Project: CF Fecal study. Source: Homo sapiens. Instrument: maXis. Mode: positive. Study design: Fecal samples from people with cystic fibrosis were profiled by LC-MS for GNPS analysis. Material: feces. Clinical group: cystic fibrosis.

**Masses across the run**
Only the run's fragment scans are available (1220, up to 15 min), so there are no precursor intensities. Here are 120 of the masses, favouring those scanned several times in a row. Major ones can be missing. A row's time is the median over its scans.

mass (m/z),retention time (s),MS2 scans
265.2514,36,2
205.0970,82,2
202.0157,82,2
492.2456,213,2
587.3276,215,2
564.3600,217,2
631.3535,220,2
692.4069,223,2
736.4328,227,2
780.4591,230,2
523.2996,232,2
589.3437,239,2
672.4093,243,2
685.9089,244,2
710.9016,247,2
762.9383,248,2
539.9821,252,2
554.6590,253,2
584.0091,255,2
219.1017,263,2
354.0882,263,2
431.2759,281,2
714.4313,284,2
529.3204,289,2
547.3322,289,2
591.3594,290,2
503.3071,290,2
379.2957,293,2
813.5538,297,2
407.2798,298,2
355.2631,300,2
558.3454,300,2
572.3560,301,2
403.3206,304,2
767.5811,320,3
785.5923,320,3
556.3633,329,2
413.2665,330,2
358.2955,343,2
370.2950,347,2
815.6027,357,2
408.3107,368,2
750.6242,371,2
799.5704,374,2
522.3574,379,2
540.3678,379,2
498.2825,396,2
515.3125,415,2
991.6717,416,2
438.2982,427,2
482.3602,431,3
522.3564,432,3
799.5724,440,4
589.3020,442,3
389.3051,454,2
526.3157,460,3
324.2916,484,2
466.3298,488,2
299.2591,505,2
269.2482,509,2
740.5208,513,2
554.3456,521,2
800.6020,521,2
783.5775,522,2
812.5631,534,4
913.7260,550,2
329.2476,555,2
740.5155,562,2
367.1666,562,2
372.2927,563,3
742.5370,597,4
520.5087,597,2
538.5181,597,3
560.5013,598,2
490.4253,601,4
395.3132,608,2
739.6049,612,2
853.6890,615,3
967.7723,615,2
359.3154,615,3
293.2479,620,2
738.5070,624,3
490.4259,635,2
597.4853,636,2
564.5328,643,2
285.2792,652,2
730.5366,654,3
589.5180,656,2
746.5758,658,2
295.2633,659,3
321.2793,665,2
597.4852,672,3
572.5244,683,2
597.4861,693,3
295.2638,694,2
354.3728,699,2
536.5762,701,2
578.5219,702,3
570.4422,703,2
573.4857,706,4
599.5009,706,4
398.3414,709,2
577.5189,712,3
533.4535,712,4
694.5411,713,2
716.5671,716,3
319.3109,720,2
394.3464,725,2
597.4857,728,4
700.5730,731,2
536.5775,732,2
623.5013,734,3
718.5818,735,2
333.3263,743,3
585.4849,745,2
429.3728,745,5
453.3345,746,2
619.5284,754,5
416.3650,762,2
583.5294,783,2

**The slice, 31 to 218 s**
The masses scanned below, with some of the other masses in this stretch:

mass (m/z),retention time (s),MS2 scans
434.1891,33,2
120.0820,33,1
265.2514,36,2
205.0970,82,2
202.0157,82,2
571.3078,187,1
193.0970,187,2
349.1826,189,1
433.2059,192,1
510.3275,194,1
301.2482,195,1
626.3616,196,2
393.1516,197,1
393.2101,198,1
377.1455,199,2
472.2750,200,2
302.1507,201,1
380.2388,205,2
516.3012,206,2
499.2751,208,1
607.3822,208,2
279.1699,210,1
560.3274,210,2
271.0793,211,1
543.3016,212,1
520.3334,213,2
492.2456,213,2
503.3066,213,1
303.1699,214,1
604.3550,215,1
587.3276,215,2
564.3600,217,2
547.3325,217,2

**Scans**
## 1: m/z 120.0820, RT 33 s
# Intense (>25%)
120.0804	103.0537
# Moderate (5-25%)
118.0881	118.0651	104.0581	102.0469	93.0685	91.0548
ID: Composition C8H10N+; not identified further. (p = 0.91).
Peak formulas, by exact mass: m/z 91.0548 C7H7+ (loss of CH3N); m/z 103.0537 C8H7+ (loss of NH3); m/z 120.0804 precursor

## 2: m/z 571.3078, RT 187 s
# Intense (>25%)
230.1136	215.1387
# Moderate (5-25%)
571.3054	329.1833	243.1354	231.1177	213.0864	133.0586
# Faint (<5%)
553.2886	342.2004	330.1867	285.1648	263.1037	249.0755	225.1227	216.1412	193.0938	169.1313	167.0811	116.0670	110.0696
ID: Ion C25H43N6O9+, likely [M+H]+ of C25H42N6O9; structure open. (p = 0.98). Class: Polypeptides.
Peak formulas, by exact mass: m/z 213.0864 C9H13N2O4+; m/z 215.1387 C10H19N2O3+; m/z 225.1227 C11H17N2O3+; m/z 230.1136 C9H16N3O4+; m/z 571.3054 precursor
Candidates for C25H42N6O9 [M+H]+, with the chance of each: CCC(C)C(NC(=O)C(N)CCC(=O)O)C(=O)NC(C(=O)N1CCCC1C(=O)NC(CC(N)=O)C(=O)O)C(C)C (49%); not listed (51%)

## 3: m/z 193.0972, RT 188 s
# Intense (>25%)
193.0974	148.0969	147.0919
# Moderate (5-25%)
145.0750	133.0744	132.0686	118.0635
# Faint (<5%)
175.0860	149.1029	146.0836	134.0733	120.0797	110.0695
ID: Ion C10H13N2O2+, likely [M+H]+ of C10H12N2O2; structure open. (p = 0.96).
Peak formulas, by exact mass: m/z 120.0797 C8H10N+ (loss of C2H3NO2); m/z 132.0686 C8H8N2+•; m/z 145.0750 C9H9N2+ (loss of CH4O2); m/z 147.0919 C9H11N2+ (loss of CH2O2); m/z 193.0974 precursor

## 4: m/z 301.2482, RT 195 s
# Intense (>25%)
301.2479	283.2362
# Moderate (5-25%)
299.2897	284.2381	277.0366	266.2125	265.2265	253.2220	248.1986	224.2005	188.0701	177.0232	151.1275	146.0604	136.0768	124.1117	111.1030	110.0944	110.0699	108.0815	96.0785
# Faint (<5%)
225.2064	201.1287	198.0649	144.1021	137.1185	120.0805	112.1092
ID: Ion formula probably C16H33N2O3+.

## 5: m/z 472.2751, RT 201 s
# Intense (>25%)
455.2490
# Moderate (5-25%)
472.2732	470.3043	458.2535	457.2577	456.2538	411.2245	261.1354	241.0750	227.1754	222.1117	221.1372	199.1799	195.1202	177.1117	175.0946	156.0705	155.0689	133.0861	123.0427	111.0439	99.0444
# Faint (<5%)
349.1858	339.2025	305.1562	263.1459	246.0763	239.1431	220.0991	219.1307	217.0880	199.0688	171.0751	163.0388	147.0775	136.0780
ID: Ion formula probably C20H42NO11+. (p = 0.85).
Peak formulas, by exact mass: m/z 99.0444 C5H7O2+; m/z 111.0439 C6H7O2+; m/z 133.0861 C6H13O3+; m/z 177.1117 C8H17O4+; m/z 221.1372 C10H21O5+; m/z 222.1117 C12H16NO3+; m/z 239.1431 C17H19O+; m/z 339.2025 C15H31O8+; m/z 411.2245 C18H35O10+ (loss of C2H7NO); m/z 455.2490 C20H39O11+ (loss of NH3); m/z 472.2732 precursor

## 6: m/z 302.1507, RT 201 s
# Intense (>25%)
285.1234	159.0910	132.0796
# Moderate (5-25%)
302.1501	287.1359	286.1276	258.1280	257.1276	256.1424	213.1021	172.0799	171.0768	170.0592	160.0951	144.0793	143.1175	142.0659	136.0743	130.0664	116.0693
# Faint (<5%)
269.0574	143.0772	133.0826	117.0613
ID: [M+H]+ of C16H19N3O3; probably trp-pro, NC(Cc1c[nH]c2ccccc12)C(=O)N1CCCC1C(=O)O or a near isomer. (p = 0.88).
Peak formulas, by exact mass: m/z 142.0659 C10H8N+; m/z 143.1175 C7H15N2O+; m/z 159.0910 C10H11N2+; m/z 170.0592 C11H8NO+; m/z 171.0768 C7H11N2O3+; m/z 213.1021 C13H13N2O+ (loss of C3H7NO2); m/z 257.1276 C15H17N2O2+ (loss of CH3NO); m/z 285.1234 C16H17N2O3+ (loss of NH3); m/z 302.1501 precursor

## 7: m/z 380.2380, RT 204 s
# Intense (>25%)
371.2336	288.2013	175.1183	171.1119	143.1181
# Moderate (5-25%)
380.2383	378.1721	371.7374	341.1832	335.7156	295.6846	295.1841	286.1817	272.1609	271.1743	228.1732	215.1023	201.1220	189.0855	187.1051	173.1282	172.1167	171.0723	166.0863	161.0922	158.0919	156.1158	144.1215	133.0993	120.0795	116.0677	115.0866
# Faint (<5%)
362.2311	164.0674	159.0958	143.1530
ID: Fragments with one fitting formula: 158.0919 C6H12N3O2+, 143.1181 C7H15N2O+, 115.0866 C5H11N2O+. No confident formula. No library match.

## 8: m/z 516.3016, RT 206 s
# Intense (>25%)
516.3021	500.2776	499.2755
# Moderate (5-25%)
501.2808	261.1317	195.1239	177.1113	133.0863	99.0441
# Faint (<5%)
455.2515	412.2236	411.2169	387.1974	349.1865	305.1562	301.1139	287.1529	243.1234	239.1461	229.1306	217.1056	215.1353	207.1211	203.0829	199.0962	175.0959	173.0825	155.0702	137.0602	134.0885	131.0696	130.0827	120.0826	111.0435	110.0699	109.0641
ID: Ion C22H46NO12+, likely [M+NH4]+ of C22H42O12; structure open. (p = 0.79).
Peak formulas, by exact mass: m/z 99.0441 C5H7O2+; m/z 133.0863 C6H13O3+; m/z 137.0602 C8H9O2+; m/z 155.0702 C8H11O3+; m/z 177.1113 C8H17O4+; m/z 195.1239 C8H19O5+; m/z 217.1056 C10H17O5+; m/z 243.1234 C12H19O5+; m/z 261.1317 C12H21O6+; m/z 499.2755 C22H43O12+ (loss of NH3); m/z 516.3021 precursor
Candidates for C22H42O12 [M+NH4]+, with the chance of each: OCCOCCOCCOCCOC1COC2C(OCCOCCOCCOCCO)COC12 (46%); O=C(CCCCC(=O)OCCOCCOCCOCCO)OCCOCCOCCOCCO (7%); not listed (47%)

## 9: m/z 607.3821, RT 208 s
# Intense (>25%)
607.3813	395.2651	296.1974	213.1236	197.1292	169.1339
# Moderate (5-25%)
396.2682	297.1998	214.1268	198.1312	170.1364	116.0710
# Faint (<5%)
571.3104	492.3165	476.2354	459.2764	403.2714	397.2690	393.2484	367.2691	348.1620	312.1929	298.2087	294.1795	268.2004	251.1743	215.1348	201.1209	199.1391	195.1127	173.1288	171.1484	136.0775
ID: Tentatively CC(C)C(NC(=O)C1CCCN1)C(=O)NC(C(=O)NC(C(=O)N1CCCC1C(=O)N1CCCC1C(=O)O)C(C)C)C(C)C or a related isomer (C30H50N6O7, [M+H]+). (p = 0.63).
Peak formulas, by exact mass: m/z 116.0710 C5H10NO2+; m/z 169.1339 C9H17N2O+; m/z 173.1288 C8H17N2O2+; m/z 197.1292 C10H17N2O2+; m/z 213.1236 C10H17N2O3+; m/z 296.1974 C15H26N3O3+; m/z 395.2651 C20H35N4O4+; m/z 492.3165 C25H42N5O5+; m/z 607.3813 precursor

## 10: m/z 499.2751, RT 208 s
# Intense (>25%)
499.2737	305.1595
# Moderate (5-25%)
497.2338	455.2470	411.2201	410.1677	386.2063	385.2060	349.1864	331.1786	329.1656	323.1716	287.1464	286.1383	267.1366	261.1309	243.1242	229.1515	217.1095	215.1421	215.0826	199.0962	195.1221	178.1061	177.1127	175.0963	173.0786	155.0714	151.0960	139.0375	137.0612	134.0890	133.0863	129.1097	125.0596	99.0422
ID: Elutes with scan 8, and the two masses fit one molecule, C22H42O12, as [M+NH4]+ there and [M+H]+ here. Tentatively O=C(CCCCC(=O)OCCOCCOCCOCCO)OCCOCCOCCOCCO or a related isomer (C22H42O12, [M+H]+).

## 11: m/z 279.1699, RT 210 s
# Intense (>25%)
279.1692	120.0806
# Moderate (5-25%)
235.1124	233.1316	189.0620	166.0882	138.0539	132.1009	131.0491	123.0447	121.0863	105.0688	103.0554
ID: Tentatively 2-[[(2S)-2-amino-3-phenylpropanoyl]amino]hexanoic acid, CCCCC(NC(=O)C(N)Cc1ccccc1)C(=O)O or a related isomer (C15H22N2O3, [M+H]+). (p = 0.52).
Peak formulas, by exact mass: m/z 105.0688 C8H9+; m/z 120.0806 C8H10N+; m/z 123.0447 C7H7O2+; m/z 131.0491 C9H7O+; m/z 132.1009 C6H14NO2+; m/z 138.0539 C7H8NO2+; m/z 279.1692 precursor

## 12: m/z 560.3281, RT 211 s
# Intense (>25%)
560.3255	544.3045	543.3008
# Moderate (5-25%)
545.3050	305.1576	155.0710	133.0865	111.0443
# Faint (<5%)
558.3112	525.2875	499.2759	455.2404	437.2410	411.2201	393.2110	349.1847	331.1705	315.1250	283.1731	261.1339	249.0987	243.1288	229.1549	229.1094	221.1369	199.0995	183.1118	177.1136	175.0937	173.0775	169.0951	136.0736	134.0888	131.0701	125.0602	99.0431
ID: Ion formula probably C24H50NO13+. (p = 0.66).
Peak formulas, by exact mass: m/z 111.0443 C6H7O2+; m/z 131.0701 C6H11O3+; m/z 133.0865 C6H13O3+; m/z 155.0710 C8H11O3+; m/z 305.1576 C14H25O7+; m/z 543.3008 C24H47O13+ (loss of NH3); m/z 560.3255 precursor
Candidates for C24H46O13 [M+NH4]+, with the chance of each: OCCOCCOCCOCCOCCOC1COC2C(OCCOCCOCCOCCO)COC12 (in silico) (9%); OCCOCCOCCOCCOCCOC=COC=COCCOCCOCCOCCOCCO (in silico) (4%); O=C(O)CCCCC(=O)OCCOCCOCCOCCOCCOCCOCCOCCOCCO (3%); not listed (84%)

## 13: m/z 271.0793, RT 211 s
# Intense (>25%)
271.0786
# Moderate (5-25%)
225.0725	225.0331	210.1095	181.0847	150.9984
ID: Composition C10H16NaO7+; not identified further.

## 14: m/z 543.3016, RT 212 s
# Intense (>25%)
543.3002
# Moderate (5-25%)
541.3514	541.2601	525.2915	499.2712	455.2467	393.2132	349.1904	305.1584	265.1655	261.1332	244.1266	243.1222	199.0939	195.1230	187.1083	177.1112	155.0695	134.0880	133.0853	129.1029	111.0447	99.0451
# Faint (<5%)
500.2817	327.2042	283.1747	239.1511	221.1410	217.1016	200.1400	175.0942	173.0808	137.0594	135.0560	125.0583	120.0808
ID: Losses from the precursor: H2O to 525.2915. Fragments with one fitting formula: 129.1029 C6H13N2O+, 120.0808 C8H10N+, 111.0447 C6H7O2+. Commonly read as 120.0808 (phenylalanine immonium), though other structures fit. No confident formula. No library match.

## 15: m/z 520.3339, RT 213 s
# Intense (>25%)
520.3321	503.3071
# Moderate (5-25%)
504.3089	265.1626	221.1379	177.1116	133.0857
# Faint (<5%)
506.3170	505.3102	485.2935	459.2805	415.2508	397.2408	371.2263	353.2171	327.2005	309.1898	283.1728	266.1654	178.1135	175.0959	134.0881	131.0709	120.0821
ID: [M+NH4]+ of C22H46O12, probably undecaethylene glycol, OCCOCCOCCOCCOCCOCCOCCOCCOCCOCCOCCO. (p = 0.85).
Peak formulas, by exact mass: m/z 133.0857 C6H13O3+ (*CCOCCOCCO); m/z 177.1116 C8H17O4+ (*CCOCCOCCOCCO); m/z 221.1379 C10H21O5+ (*CCOCCOCCOCCOCCO); m/z 503.3071 C22H47O12+ (loss of NH3); m/z 520.3321 precursor
Candidates for C22H46O12 [M+NH4]+, with the chance of each: undecaethylene glycol, OCCOCCOCCOCCOCCOCCOCCOCCOCCOCCOCCO (85%); not listed (15%)

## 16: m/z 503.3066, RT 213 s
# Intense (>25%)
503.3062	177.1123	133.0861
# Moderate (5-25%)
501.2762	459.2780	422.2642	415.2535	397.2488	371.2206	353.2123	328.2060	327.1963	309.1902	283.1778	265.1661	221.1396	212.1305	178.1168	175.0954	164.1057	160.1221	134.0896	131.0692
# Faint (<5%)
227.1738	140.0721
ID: Elutes with scan 15, and together they fit one molecule, C22H46O12, as [M+NH4]+ there and [M+H]+ here. [M+H]+ of C22H46O12, probably undecaethylene glycol, OCCOCCOCCOCCOCCOCCOCCOCCOCCOCCOCCO. (p = 0.74). Class: Organooxygen compounds.
Peak formulas, by exact mass: m/z 131.0692 C6H11O3+; m/z 133.0861 C6H13O3+ (*CCOCCOCCO); m/z 175.0954 C8H15O4+; m/z 177.1123 C8H17O4+ (*CCOCCOCCOCCO); m/z 221.1396 C10H21O5+ (*CCOCCOCCOCCOCCO); m/z 265.1661 C12H25O6+ (*CCOCCOCCOCCOCCOCCO); m/z 309.1902 C14H29O7+ (*CCOCCOCCOCCOCCOCCOCCO); m/z 415.2535 C18H39O10+ (*OCCOCCOCCOCCOCCOCCOCCOCCOCCO); m/z 459.2780 C20H43O11+ (loss of C2H4O); m/z 503.3062 precursor
Candidates for C22H46O12 [M+H]+, with the chance of each: undecaethylene glycol, OCCOCCOCCOCCOCCOCCOCCOCCOCCOCCOCCO (74%); not listed (26%)

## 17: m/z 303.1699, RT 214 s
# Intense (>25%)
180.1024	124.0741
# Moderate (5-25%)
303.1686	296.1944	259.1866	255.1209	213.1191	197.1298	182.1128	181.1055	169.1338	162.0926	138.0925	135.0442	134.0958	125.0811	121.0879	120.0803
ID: Ion formula probably C17H23N2O3+. The call may need more than this one scan. (p = 0.57).
Peak formulas, by exact mass: m/z 120.0803 C8H10N+; m/z 134.0958 C9H12N+; m/z 135.0442 C8H7O2+; m/z 169.1338 C9H17N2O+; m/z 180.1024 C10H14NO2+; m/z 303.1686 precursor
Candidates for C17H22N2O3 [M+H]+, with the chance of each: CCC1=C(C)C(=O)NC1=Cc1[nH]c(C)c(CCC(=O)O)c1C (11%); not listed (89%)

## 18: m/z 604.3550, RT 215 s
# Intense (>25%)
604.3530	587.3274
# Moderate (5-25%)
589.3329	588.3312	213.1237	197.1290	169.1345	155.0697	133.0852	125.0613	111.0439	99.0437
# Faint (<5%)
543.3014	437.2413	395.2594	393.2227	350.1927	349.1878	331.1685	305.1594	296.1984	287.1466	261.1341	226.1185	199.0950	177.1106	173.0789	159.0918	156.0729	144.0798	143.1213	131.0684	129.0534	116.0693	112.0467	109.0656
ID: Ion formula probably C26H54NO14+. (p = 0.54).
Peak formulas, by exact mass: m/z 99.0437 C5H7O2+; m/z 111.0439 C6H7O2+; m/z 133.0852 C6H13O3+; m/z 155.0697 C8H11O3+; m/z 261.1341 C12H21O6+; m/z 305.1594 C14H25O7+; m/z 587.3274 C26H51O14+ (loss of NH3); m/z 604.3530 precursor
Candidates for C26H50O14 [M+NH4]+, with the chance of each: OCCOCCOCCOCCOCCOC1COC2C(OCCOCCOCCOCCOCCO)COC12 (in silico) (8%); O=C(CCCCC(=O)OCCOCCOCCOCCOCCO)OCCOCCOCCOCCOCCO (in silico) (3%); not listed (89%)

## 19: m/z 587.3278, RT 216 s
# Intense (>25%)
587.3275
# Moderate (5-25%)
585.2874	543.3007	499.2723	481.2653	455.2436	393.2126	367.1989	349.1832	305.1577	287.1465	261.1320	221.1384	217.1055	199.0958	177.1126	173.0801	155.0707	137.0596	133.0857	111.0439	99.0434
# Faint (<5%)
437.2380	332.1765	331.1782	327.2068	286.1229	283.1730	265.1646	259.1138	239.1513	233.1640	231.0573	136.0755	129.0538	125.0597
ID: Fragments with one fitting formula: 155.0707 C8H11O3+. No confident formula. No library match.

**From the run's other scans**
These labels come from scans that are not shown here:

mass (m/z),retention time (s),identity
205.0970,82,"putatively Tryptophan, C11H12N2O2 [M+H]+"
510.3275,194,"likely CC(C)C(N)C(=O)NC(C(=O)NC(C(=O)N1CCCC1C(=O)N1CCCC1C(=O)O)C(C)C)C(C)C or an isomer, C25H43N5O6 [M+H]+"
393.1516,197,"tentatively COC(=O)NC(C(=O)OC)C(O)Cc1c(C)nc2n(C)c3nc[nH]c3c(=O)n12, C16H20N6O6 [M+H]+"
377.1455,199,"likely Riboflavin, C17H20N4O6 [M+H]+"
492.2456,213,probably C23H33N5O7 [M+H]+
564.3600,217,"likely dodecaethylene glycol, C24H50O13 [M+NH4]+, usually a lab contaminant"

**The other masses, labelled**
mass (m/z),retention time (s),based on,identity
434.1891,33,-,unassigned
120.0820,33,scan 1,C8H10N+
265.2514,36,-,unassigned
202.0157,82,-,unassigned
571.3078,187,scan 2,probably C25H42N6O9 [M+H]+
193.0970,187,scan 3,probably C10H12N2O2 [M+H]+
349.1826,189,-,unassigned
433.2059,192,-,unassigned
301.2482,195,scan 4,tentatively C16H33N2O3+
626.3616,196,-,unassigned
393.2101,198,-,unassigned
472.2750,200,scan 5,"tentatively C20H42NO11+, in a PEG-type series, so probably a contaminant"
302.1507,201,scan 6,"likely trp-pro or an isomer, C16H19N3O3 [M+H]+"
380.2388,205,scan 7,unassigned
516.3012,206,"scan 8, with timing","probably [M+NH4]+ of the molecule that gives 499.2751 (tentatively O=C(CCCCC(=O)OCCOCCOCCOCCO)OCCOCCOCCOCCO or an isomer), usually a lab contaminant"
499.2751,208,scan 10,"tentatively O=C(CCCCC(=O)OCCOCCOCCOCCO)OCCOCCOCCOCCO or an isomer, C22H42O12 [M+H]+, usually a lab contaminant"
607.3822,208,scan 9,"tentatively CC(C)C(NC(=O)C1CCCN1)C(=O)NC(C(=O)NC(C(=O)N1CCCC1C(=O)N1CCCC1C(=O)O)C(C)C)C(C)C or an isomer, C30H50N6O7 [M+H]+"
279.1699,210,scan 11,"tentatively 2-[[(2S)-2-amino-3-phenylpropanoyl]amino]hexanoic acid or an isomer, C15H22N2O3 [M+H]+"
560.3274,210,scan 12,"tentatively C24H50NO13+, in a PEG-type series, so probably a contaminant"
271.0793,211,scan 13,probably C10H16NaO7+
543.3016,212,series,"likely a PEG-type polymer or detergent, in a series with steps of C2H4O"
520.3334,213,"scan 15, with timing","probably [M+NH4]+ of the molecule that gives 503.3066 (likely undecaethylene glycol), usually a lab contaminant"
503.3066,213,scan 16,"likely undecaethylene glycol, C22H46O12 [M+H]+, usually a lab contaminant"
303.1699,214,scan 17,tentatively C17H23N2O3+
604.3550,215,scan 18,"tentatively C26H54NO14+, in a PEG-type series, so probably a contaminant"
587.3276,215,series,"likely a PEG-type polymer or detergent, in a series with steps of C2H4O"
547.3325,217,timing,"probably [M+H]+ of the molecule that gives 564.3600 (likely dodecaethylene glycol), usually a lab contaminant"

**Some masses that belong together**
- At 208 s, 2 masses probably come from one molecule, tentatively O=C(CCCCC(=O)OCCOCCOCCOCCO)OCCOCCOCCOCCO or an isomer (C22H42O12), usually a lab contaminant: 499.2751 [M+H]+ and 516.3012 [M+NH4]+.
- At 213 s, 2 masses probably come from one molecule, likely undecaethylene glycol (C22H46O12), usually a lab contaminant: 503.3066 [M+H]+ and 520.3334 [M+NH4]+.
- At 217 s, 2 masses probably come from one molecule, likely dodecaethylene glycol (C24H50O13), usually a lab contaminant: 564.3600 [M+NH4]+ and 547.3325 [M+H]+.